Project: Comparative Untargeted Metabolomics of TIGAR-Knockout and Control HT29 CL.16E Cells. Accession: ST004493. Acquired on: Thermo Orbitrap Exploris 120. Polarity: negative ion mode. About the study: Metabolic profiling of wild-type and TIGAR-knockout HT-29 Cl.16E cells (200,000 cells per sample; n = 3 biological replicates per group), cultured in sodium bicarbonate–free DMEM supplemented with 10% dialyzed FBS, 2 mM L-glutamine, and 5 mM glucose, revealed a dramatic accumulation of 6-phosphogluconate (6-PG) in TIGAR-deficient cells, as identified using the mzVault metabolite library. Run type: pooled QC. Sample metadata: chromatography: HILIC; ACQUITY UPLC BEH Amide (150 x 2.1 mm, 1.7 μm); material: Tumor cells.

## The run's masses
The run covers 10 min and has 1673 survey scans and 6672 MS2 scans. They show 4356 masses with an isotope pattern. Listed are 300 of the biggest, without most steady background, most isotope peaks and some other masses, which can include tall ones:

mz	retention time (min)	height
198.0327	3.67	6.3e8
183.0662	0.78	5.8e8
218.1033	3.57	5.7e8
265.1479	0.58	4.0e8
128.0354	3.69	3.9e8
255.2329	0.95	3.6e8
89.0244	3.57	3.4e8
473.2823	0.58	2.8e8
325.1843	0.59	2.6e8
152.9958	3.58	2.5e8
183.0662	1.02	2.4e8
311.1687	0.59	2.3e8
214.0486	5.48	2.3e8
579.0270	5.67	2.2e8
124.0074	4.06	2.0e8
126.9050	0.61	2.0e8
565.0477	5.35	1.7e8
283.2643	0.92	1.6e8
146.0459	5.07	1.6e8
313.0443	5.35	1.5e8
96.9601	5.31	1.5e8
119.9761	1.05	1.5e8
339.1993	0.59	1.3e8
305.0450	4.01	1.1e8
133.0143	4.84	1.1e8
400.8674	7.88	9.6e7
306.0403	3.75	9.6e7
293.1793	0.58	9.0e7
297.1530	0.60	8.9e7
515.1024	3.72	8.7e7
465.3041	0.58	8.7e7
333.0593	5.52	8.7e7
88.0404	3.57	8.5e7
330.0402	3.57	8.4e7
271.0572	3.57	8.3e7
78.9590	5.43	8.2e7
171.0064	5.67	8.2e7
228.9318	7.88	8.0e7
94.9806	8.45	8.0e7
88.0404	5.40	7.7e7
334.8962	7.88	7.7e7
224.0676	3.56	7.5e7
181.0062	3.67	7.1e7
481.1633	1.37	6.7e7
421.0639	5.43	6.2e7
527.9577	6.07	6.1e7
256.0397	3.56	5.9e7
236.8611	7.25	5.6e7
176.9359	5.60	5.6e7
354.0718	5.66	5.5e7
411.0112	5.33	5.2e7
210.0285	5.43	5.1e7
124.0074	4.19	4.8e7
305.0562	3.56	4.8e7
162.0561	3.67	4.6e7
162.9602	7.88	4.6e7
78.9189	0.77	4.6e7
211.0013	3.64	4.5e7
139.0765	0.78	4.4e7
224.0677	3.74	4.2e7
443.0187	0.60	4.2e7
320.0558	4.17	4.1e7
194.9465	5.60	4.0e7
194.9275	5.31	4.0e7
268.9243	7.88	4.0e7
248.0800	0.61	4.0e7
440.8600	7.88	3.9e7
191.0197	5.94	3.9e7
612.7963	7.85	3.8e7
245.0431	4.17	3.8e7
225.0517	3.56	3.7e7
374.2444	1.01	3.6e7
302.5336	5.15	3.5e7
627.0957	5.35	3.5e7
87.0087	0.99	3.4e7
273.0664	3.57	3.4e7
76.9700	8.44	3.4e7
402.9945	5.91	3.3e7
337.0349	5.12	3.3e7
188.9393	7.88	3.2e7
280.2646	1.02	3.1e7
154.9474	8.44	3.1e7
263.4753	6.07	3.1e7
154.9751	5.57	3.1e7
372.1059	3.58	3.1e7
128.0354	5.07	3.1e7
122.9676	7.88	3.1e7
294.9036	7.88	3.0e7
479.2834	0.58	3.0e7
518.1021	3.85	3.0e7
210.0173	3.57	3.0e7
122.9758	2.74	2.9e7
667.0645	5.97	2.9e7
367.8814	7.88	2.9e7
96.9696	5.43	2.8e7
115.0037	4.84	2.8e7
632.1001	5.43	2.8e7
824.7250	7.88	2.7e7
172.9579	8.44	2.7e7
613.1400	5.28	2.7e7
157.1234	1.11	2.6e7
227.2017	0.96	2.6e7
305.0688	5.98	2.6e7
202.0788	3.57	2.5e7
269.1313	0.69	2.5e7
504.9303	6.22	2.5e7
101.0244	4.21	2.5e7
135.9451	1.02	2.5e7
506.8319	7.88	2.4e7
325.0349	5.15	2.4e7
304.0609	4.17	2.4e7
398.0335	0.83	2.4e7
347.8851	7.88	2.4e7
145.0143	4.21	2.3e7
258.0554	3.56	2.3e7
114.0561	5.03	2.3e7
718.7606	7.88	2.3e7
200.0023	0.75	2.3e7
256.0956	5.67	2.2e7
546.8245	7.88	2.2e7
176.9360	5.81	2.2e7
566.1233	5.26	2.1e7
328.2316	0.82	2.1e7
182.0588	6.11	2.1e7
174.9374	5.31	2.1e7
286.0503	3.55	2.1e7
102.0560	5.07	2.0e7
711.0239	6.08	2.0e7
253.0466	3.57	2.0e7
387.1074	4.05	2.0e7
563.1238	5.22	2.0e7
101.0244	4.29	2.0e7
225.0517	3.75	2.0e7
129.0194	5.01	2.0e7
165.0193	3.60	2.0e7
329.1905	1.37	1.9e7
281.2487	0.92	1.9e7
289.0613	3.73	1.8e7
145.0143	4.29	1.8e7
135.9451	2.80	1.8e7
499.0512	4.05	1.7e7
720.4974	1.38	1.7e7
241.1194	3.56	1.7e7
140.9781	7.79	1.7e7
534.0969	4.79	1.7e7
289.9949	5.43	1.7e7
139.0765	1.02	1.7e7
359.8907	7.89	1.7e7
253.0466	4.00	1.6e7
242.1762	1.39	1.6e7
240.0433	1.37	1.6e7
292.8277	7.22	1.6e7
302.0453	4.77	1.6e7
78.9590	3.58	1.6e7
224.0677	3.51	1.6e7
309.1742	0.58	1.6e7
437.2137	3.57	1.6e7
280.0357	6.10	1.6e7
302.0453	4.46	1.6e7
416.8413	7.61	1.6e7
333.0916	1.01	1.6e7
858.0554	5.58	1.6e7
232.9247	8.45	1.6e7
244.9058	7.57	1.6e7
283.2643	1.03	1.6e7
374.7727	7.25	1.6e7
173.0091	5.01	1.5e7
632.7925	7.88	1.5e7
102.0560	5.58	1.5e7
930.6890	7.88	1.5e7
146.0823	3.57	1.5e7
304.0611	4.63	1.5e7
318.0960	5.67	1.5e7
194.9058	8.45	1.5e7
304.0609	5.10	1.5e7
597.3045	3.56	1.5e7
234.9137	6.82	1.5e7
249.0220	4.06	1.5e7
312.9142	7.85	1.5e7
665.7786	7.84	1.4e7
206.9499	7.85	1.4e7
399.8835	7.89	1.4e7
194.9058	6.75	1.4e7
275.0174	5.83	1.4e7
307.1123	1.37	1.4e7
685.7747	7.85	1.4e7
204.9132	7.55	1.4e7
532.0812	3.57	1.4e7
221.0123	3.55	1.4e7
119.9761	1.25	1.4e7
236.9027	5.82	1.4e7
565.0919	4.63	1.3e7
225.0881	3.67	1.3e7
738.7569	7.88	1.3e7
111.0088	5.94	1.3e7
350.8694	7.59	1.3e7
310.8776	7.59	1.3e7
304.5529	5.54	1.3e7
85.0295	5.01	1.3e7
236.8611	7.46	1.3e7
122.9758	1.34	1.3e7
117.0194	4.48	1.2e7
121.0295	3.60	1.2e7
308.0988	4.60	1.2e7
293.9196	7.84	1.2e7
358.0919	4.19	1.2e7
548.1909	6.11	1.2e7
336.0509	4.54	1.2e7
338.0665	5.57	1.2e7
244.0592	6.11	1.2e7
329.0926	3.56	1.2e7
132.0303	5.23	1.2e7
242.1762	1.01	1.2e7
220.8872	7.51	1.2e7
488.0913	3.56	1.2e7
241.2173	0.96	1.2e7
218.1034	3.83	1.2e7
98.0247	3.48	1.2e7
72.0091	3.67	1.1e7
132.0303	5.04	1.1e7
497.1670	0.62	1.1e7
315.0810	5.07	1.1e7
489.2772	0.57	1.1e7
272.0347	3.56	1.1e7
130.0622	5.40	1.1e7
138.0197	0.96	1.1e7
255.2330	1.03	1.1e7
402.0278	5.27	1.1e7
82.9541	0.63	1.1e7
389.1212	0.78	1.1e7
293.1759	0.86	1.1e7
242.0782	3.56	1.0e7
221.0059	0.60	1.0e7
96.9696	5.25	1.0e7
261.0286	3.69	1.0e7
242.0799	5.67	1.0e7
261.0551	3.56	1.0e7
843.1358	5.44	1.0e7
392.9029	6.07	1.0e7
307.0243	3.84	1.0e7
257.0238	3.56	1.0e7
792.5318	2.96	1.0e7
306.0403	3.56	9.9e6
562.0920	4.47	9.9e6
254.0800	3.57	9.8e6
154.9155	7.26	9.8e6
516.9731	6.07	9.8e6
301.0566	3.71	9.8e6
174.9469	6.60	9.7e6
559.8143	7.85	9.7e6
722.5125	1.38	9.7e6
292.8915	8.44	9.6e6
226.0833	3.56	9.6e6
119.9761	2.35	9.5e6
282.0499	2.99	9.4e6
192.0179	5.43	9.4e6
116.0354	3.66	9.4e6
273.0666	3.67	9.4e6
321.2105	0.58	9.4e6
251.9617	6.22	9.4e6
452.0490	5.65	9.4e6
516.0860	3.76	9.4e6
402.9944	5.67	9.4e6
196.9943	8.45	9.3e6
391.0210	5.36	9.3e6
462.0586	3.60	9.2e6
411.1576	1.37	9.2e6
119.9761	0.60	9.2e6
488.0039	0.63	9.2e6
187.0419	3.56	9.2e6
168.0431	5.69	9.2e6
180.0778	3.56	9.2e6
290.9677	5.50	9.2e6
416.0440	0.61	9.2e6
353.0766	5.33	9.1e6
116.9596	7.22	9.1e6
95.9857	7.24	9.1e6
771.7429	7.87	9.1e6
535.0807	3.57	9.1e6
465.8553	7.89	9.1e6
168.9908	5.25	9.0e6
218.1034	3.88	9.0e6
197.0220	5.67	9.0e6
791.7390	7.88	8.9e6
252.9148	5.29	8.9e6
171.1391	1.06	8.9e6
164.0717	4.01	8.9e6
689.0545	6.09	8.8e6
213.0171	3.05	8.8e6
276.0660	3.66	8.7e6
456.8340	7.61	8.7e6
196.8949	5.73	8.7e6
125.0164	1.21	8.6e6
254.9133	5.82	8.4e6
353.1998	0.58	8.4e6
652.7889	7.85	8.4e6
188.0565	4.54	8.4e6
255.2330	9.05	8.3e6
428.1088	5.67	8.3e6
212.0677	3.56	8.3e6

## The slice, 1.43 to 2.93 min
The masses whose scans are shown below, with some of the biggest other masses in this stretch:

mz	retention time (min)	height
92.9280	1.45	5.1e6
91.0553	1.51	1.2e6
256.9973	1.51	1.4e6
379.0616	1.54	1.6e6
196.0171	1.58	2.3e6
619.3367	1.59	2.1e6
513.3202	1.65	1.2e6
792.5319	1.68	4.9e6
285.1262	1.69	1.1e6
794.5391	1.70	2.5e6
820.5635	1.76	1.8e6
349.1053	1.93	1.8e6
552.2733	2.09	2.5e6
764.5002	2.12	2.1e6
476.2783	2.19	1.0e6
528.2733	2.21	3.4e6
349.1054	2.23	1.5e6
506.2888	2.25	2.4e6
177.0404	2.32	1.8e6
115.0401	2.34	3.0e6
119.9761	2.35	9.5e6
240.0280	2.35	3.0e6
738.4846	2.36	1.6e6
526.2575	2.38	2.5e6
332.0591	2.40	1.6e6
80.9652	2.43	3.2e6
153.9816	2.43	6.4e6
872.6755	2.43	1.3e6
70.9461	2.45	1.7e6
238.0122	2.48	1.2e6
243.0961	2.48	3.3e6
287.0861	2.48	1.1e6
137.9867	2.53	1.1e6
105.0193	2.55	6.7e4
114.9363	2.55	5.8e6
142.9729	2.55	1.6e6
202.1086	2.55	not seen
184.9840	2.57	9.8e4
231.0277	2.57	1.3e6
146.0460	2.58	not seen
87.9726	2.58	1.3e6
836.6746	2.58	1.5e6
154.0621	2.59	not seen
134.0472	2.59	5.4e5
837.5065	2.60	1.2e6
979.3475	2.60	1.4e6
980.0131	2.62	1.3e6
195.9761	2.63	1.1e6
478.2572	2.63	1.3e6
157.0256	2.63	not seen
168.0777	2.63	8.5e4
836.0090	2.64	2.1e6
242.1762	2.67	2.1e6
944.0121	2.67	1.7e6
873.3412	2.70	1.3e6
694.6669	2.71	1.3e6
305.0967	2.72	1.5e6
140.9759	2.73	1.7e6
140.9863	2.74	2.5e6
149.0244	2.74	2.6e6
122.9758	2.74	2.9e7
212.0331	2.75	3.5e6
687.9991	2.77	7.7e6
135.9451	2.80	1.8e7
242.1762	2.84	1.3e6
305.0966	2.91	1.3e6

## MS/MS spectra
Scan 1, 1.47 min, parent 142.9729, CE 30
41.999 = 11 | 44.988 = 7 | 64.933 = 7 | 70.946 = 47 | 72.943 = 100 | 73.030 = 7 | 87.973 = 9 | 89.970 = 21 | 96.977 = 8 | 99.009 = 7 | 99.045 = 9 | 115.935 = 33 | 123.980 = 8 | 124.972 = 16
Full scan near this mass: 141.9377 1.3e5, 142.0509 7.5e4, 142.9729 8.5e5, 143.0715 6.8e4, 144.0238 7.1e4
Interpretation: Reads as inorganic or metal-containing ion. Estimated probability 0.80.

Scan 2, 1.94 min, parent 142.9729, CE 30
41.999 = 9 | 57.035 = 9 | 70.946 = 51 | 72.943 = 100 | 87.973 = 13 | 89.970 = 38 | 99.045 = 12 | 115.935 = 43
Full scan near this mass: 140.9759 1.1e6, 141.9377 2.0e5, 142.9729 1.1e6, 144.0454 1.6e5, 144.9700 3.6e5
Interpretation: Reads as inorganic or metal-containing ion. Estimated probability 0.80.

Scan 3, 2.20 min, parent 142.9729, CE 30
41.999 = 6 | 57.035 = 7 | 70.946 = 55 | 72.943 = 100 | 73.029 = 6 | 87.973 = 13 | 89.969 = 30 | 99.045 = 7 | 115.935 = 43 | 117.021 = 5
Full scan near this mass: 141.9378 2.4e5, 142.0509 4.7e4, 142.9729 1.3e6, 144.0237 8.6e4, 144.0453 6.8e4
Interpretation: Reads as inorganic or metal-containing ion. Estimated probability 0.80.

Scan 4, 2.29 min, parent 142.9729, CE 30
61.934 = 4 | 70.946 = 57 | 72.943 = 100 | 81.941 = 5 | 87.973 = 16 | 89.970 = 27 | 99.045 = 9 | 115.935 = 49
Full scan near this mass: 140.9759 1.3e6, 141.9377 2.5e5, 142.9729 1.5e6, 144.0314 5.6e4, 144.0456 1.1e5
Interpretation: Reads as inorganic or metal-containing ion. Estimated probability 0.80.

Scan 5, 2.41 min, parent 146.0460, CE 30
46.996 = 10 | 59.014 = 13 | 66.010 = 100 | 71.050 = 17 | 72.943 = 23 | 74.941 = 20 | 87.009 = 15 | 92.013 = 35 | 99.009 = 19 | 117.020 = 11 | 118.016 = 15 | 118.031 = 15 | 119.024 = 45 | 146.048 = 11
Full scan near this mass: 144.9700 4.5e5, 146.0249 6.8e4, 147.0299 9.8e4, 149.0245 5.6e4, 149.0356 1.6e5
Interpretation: Tentative composition C5H8NO4-. This scan alone may not settle the call.

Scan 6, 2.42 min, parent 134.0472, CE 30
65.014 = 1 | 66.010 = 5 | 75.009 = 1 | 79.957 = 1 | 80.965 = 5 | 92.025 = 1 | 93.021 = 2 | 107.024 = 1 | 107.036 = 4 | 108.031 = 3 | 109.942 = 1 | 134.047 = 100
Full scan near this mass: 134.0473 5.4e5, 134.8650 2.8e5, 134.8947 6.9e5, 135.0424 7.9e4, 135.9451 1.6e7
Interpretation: C5H4N5-; most likely C5H5N5 as [M-H]-. No structure assigned. Estimated probability 0.98.
Fragment ions:
  65.014: C3HN2- (C2H3N3 lost)
  92.025: C4H2N3- (CH2N2 lost)
  107.036: C4H3N4- (HCN lost)
  134.047: C5H4N5- (precursor)

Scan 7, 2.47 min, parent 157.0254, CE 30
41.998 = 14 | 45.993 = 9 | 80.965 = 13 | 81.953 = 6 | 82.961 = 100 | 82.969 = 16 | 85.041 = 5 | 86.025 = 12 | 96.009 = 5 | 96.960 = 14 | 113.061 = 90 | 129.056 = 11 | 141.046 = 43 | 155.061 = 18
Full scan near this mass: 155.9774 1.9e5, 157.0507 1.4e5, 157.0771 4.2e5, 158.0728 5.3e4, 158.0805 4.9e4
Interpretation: Ion formula C5H5N2O4-; adduct and structure open. This ion alone may not settle the call.

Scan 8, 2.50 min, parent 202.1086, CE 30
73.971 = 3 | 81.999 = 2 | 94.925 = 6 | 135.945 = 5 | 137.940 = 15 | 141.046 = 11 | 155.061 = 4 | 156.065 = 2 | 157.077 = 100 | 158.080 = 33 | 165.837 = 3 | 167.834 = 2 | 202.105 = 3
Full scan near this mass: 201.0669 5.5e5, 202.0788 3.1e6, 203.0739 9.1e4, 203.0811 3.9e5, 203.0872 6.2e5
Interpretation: Tentative composition C9H16NO4-. Some main peaks are unassigned, so the spectrum may be mixed.

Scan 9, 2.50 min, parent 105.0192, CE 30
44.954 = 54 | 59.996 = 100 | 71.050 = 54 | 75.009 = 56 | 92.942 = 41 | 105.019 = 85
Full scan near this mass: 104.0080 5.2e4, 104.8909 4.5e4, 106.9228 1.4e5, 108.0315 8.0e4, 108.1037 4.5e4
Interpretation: Tentative composition C3H5O4-.

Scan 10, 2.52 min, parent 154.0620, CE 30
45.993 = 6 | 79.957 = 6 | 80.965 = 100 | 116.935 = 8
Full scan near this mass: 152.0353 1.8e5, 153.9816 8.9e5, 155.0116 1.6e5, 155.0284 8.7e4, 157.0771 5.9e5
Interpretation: Tentative composition C6H8N3O2-. Some main peaks are unassigned, so the spectrum may be mixed.

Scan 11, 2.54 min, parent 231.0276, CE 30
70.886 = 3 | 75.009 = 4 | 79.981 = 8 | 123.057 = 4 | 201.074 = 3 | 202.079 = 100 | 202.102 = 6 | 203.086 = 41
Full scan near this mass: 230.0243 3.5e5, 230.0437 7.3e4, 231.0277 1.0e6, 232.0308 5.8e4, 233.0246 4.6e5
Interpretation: Tentative composition C7H8N3O4S-. What was isolated is the M+1 isotope of that ion.

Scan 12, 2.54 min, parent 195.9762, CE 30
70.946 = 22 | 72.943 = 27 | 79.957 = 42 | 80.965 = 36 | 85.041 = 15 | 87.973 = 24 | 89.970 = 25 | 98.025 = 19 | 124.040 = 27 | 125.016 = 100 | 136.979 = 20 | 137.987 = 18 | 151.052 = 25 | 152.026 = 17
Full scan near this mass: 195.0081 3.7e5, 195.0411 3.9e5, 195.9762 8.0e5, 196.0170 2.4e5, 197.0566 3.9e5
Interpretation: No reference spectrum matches. Formula: undetermined.

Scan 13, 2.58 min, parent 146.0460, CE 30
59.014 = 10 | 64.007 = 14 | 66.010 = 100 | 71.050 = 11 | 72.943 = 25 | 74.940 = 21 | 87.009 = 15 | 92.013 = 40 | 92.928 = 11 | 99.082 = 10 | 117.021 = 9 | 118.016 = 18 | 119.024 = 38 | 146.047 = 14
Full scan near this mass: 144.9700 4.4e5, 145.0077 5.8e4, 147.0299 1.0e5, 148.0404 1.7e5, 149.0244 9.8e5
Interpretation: Tentative composition C5H8NO4-. This scan alone may not settle the call.

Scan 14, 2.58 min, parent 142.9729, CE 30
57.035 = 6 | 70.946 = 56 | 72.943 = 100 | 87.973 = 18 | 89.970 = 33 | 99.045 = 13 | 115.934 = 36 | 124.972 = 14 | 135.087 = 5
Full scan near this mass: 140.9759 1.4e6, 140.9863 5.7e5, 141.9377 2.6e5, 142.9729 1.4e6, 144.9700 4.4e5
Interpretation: Reads as inorganic or metal-containing ion. Estimated probability 0.80.

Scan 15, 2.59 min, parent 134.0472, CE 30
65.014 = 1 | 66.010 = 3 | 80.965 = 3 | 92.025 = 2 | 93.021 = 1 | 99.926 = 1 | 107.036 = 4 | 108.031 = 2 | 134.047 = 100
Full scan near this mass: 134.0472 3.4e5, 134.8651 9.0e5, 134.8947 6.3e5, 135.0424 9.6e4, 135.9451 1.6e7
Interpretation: C5H4N5-; most likely C5H5N5 as [M-H]-. No structure assigned. Estimated probability 0.98.
Fragment ions:
  65.014: C3HN2- (C2H3N3 lost)
  92.025: C4H2N3- (CH2N2 lost)
  107.036: C4H3N4- (HCN lost)
  134.047: C5H4N5- (precursor)

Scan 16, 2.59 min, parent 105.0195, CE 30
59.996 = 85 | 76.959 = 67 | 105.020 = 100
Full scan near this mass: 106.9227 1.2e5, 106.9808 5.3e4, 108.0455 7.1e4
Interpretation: Ion formula C3H5O4-; adduct and structure open. This scan alone may not settle the call.

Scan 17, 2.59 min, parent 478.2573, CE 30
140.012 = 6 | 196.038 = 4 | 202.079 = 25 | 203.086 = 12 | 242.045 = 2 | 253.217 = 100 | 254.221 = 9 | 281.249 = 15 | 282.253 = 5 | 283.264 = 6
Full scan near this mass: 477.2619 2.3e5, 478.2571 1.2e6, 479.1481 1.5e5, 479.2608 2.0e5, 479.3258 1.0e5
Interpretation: C22H41NO8P-; most likely C22H42NO8P as [M-H]-. No structure assigned. Estimated probability 0.86. Likely class: Glycerophospholipids.
Fragment ions:
  140.012: C2H7NO4P-
  196.038: C5H11NO5P-
  253.217: C16H29O2-
  281.249: C18H33O2-
  283.264: C18H35O2-
Structure candidates for C22H42NO8P [M-H]-, most likely first:
  9% CCCCCCC=CCCCCCCCC(=O)OCC(COP(=O)(O)OCCN)OC=O (in silico)
  6% CCCCCCC=CCCCCCCCC(=O)OC(COC=O)COP(=O)(O)OCCN (in silico)
  85% none of these

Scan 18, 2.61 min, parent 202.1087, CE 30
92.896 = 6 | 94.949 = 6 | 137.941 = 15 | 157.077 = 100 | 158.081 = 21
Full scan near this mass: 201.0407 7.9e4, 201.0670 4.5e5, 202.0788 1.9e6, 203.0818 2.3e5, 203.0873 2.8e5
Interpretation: Tentative composition C9H16NO4-.

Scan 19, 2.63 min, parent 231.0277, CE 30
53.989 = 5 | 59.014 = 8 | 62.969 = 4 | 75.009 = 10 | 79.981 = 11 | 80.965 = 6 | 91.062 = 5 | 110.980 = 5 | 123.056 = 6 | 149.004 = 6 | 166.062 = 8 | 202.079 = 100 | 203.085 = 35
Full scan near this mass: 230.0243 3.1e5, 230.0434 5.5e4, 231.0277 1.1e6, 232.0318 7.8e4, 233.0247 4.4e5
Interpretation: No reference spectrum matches. Formula: undetermined. Small ions: 123.056 C6H7N2O-, 75.009 C2H3O3-, 59.014 C2H3O2-.

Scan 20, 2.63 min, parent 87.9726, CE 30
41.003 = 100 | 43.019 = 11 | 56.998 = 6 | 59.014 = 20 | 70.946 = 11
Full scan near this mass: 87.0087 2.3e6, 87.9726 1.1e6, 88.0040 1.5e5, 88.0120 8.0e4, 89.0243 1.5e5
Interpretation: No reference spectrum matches. Formula: undetermined. Mass differences fit NH3 to 70.946. Small ions: 41.003 C2HO-.

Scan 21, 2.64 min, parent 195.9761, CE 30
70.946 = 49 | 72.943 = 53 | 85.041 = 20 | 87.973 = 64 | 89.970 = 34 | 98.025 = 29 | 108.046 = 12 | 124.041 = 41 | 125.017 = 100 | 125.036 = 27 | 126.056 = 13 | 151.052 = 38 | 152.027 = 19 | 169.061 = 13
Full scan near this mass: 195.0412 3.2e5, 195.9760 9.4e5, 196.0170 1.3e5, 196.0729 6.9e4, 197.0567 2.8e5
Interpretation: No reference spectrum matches. Formula: undetermined.

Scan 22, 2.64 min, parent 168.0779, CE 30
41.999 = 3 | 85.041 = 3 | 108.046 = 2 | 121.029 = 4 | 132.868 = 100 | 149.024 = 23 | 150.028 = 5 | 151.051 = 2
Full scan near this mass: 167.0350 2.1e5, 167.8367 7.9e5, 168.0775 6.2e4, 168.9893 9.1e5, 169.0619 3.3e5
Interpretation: C7H10N3O2-; most likely C7H11N3O2 as [M-H]-. No structure assigned. Some main peaks are unassigned, so the spectrum may be mixed. The spectrum may be mixed.

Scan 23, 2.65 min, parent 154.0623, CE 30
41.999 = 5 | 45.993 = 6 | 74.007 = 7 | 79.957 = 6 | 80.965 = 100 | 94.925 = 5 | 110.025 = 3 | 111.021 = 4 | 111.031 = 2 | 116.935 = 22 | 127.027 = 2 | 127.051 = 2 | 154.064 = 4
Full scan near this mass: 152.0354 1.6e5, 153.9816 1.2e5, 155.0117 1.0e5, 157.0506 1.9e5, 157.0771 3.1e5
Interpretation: Tentative composition C6H8N3O2-. Some main peaks are unassigned, so the spectrum may be mixed.

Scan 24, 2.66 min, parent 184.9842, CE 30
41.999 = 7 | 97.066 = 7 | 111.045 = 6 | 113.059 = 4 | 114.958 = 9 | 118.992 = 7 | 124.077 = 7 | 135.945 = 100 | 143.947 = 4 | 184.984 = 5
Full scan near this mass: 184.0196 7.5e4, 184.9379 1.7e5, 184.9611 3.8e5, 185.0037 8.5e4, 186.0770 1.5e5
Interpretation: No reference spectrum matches. Formula: undetermined.

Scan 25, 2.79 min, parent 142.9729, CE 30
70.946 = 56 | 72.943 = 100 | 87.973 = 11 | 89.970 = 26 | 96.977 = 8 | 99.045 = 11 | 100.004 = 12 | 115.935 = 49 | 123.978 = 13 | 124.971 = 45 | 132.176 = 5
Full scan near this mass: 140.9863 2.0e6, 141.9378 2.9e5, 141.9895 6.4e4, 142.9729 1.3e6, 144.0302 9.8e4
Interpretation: Reads as inorganic or metal-containing ion. Estimated probability 0.80.

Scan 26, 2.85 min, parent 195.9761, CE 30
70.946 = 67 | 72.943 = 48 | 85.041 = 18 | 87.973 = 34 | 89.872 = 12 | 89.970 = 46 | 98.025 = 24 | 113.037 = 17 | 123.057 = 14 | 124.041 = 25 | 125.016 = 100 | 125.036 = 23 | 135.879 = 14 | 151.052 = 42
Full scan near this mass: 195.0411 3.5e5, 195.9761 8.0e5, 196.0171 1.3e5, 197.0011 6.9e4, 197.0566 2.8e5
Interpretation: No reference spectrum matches. Formula: undetermined.

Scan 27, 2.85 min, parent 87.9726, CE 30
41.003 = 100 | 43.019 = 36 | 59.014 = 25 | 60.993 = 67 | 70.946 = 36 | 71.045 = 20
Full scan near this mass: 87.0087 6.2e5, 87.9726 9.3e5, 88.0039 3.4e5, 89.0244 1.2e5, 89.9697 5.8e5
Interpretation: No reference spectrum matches. Formula: undetermined. Mass differences fit NH3 to 70.946. Small ions: 41.003 C2HO-.

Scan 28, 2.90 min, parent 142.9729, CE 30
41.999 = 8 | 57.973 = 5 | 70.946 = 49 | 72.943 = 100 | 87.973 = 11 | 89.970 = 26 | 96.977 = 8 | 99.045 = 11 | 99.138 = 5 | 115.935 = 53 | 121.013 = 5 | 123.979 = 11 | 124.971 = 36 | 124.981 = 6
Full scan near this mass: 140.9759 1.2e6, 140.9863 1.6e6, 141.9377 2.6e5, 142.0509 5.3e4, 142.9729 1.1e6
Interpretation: Reads as inorganic or metal-containing ion. Estimated probability 0.80.

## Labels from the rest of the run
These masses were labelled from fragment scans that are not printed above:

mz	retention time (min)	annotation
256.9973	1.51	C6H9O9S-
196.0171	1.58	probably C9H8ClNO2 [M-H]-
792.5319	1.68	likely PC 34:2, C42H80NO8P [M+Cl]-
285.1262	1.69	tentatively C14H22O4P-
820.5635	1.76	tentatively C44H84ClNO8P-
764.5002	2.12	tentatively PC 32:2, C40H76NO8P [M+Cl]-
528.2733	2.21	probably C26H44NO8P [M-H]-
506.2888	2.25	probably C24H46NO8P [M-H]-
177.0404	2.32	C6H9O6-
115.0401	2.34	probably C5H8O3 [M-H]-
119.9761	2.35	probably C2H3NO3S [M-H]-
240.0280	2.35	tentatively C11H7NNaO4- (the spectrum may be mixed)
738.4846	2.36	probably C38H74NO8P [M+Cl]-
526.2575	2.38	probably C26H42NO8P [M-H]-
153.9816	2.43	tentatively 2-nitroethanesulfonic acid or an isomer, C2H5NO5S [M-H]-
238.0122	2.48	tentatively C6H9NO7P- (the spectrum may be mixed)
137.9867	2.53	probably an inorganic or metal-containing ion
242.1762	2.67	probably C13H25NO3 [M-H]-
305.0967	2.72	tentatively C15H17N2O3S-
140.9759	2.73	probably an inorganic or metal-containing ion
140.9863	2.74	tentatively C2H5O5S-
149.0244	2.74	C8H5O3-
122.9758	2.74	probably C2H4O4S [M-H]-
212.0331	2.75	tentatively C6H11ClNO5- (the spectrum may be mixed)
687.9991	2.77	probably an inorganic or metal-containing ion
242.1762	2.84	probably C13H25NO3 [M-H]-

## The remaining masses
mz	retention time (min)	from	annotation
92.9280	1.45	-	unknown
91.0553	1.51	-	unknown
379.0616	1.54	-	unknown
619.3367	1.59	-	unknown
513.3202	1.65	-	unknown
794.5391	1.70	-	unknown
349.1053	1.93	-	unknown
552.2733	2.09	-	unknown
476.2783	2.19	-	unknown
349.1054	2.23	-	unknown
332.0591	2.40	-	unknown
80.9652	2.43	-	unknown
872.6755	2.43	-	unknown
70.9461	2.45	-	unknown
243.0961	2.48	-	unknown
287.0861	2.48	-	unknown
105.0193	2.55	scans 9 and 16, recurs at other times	tentatively C3H5O4- (perhaps background, or a peak's tail)
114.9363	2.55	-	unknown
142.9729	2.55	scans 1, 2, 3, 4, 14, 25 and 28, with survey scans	probably an isotope peak of 140.9759
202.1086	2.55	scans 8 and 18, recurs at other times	tentatively C9H16NO4- (the spectrum may be mixed) (not in the survey scan, so doubtful) (perhaps background, or a peak's tail)
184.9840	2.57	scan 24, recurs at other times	unknown (perhaps background, or a peak's tail)
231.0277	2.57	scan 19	unknown
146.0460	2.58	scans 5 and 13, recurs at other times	tentatively C5H8NO4- (not in the survey scan, so doubtful) (perhaps background, or a peak's tail)
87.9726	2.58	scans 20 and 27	unknown
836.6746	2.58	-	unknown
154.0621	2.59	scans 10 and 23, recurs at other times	tentatively C6H8N3O2- (the spectrum may be mixed) (not in the survey scan, so doubtful) (perhaps background, or a peak's tail)
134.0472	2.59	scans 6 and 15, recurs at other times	probably C5H5N5 [M-H]- (perhaps background, or a peak's tail)
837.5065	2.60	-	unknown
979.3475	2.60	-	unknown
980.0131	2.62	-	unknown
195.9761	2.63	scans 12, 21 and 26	unknown
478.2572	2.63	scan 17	probably C22H42NO8P [M-H]-
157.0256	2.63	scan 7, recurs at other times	probably C5H5N2O4- (not in the survey scan, so doubtful) (perhaps background, or a peak's tail)
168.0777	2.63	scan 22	probably C7H11N3O2 [M-H]- (the spectrum may be mixed)
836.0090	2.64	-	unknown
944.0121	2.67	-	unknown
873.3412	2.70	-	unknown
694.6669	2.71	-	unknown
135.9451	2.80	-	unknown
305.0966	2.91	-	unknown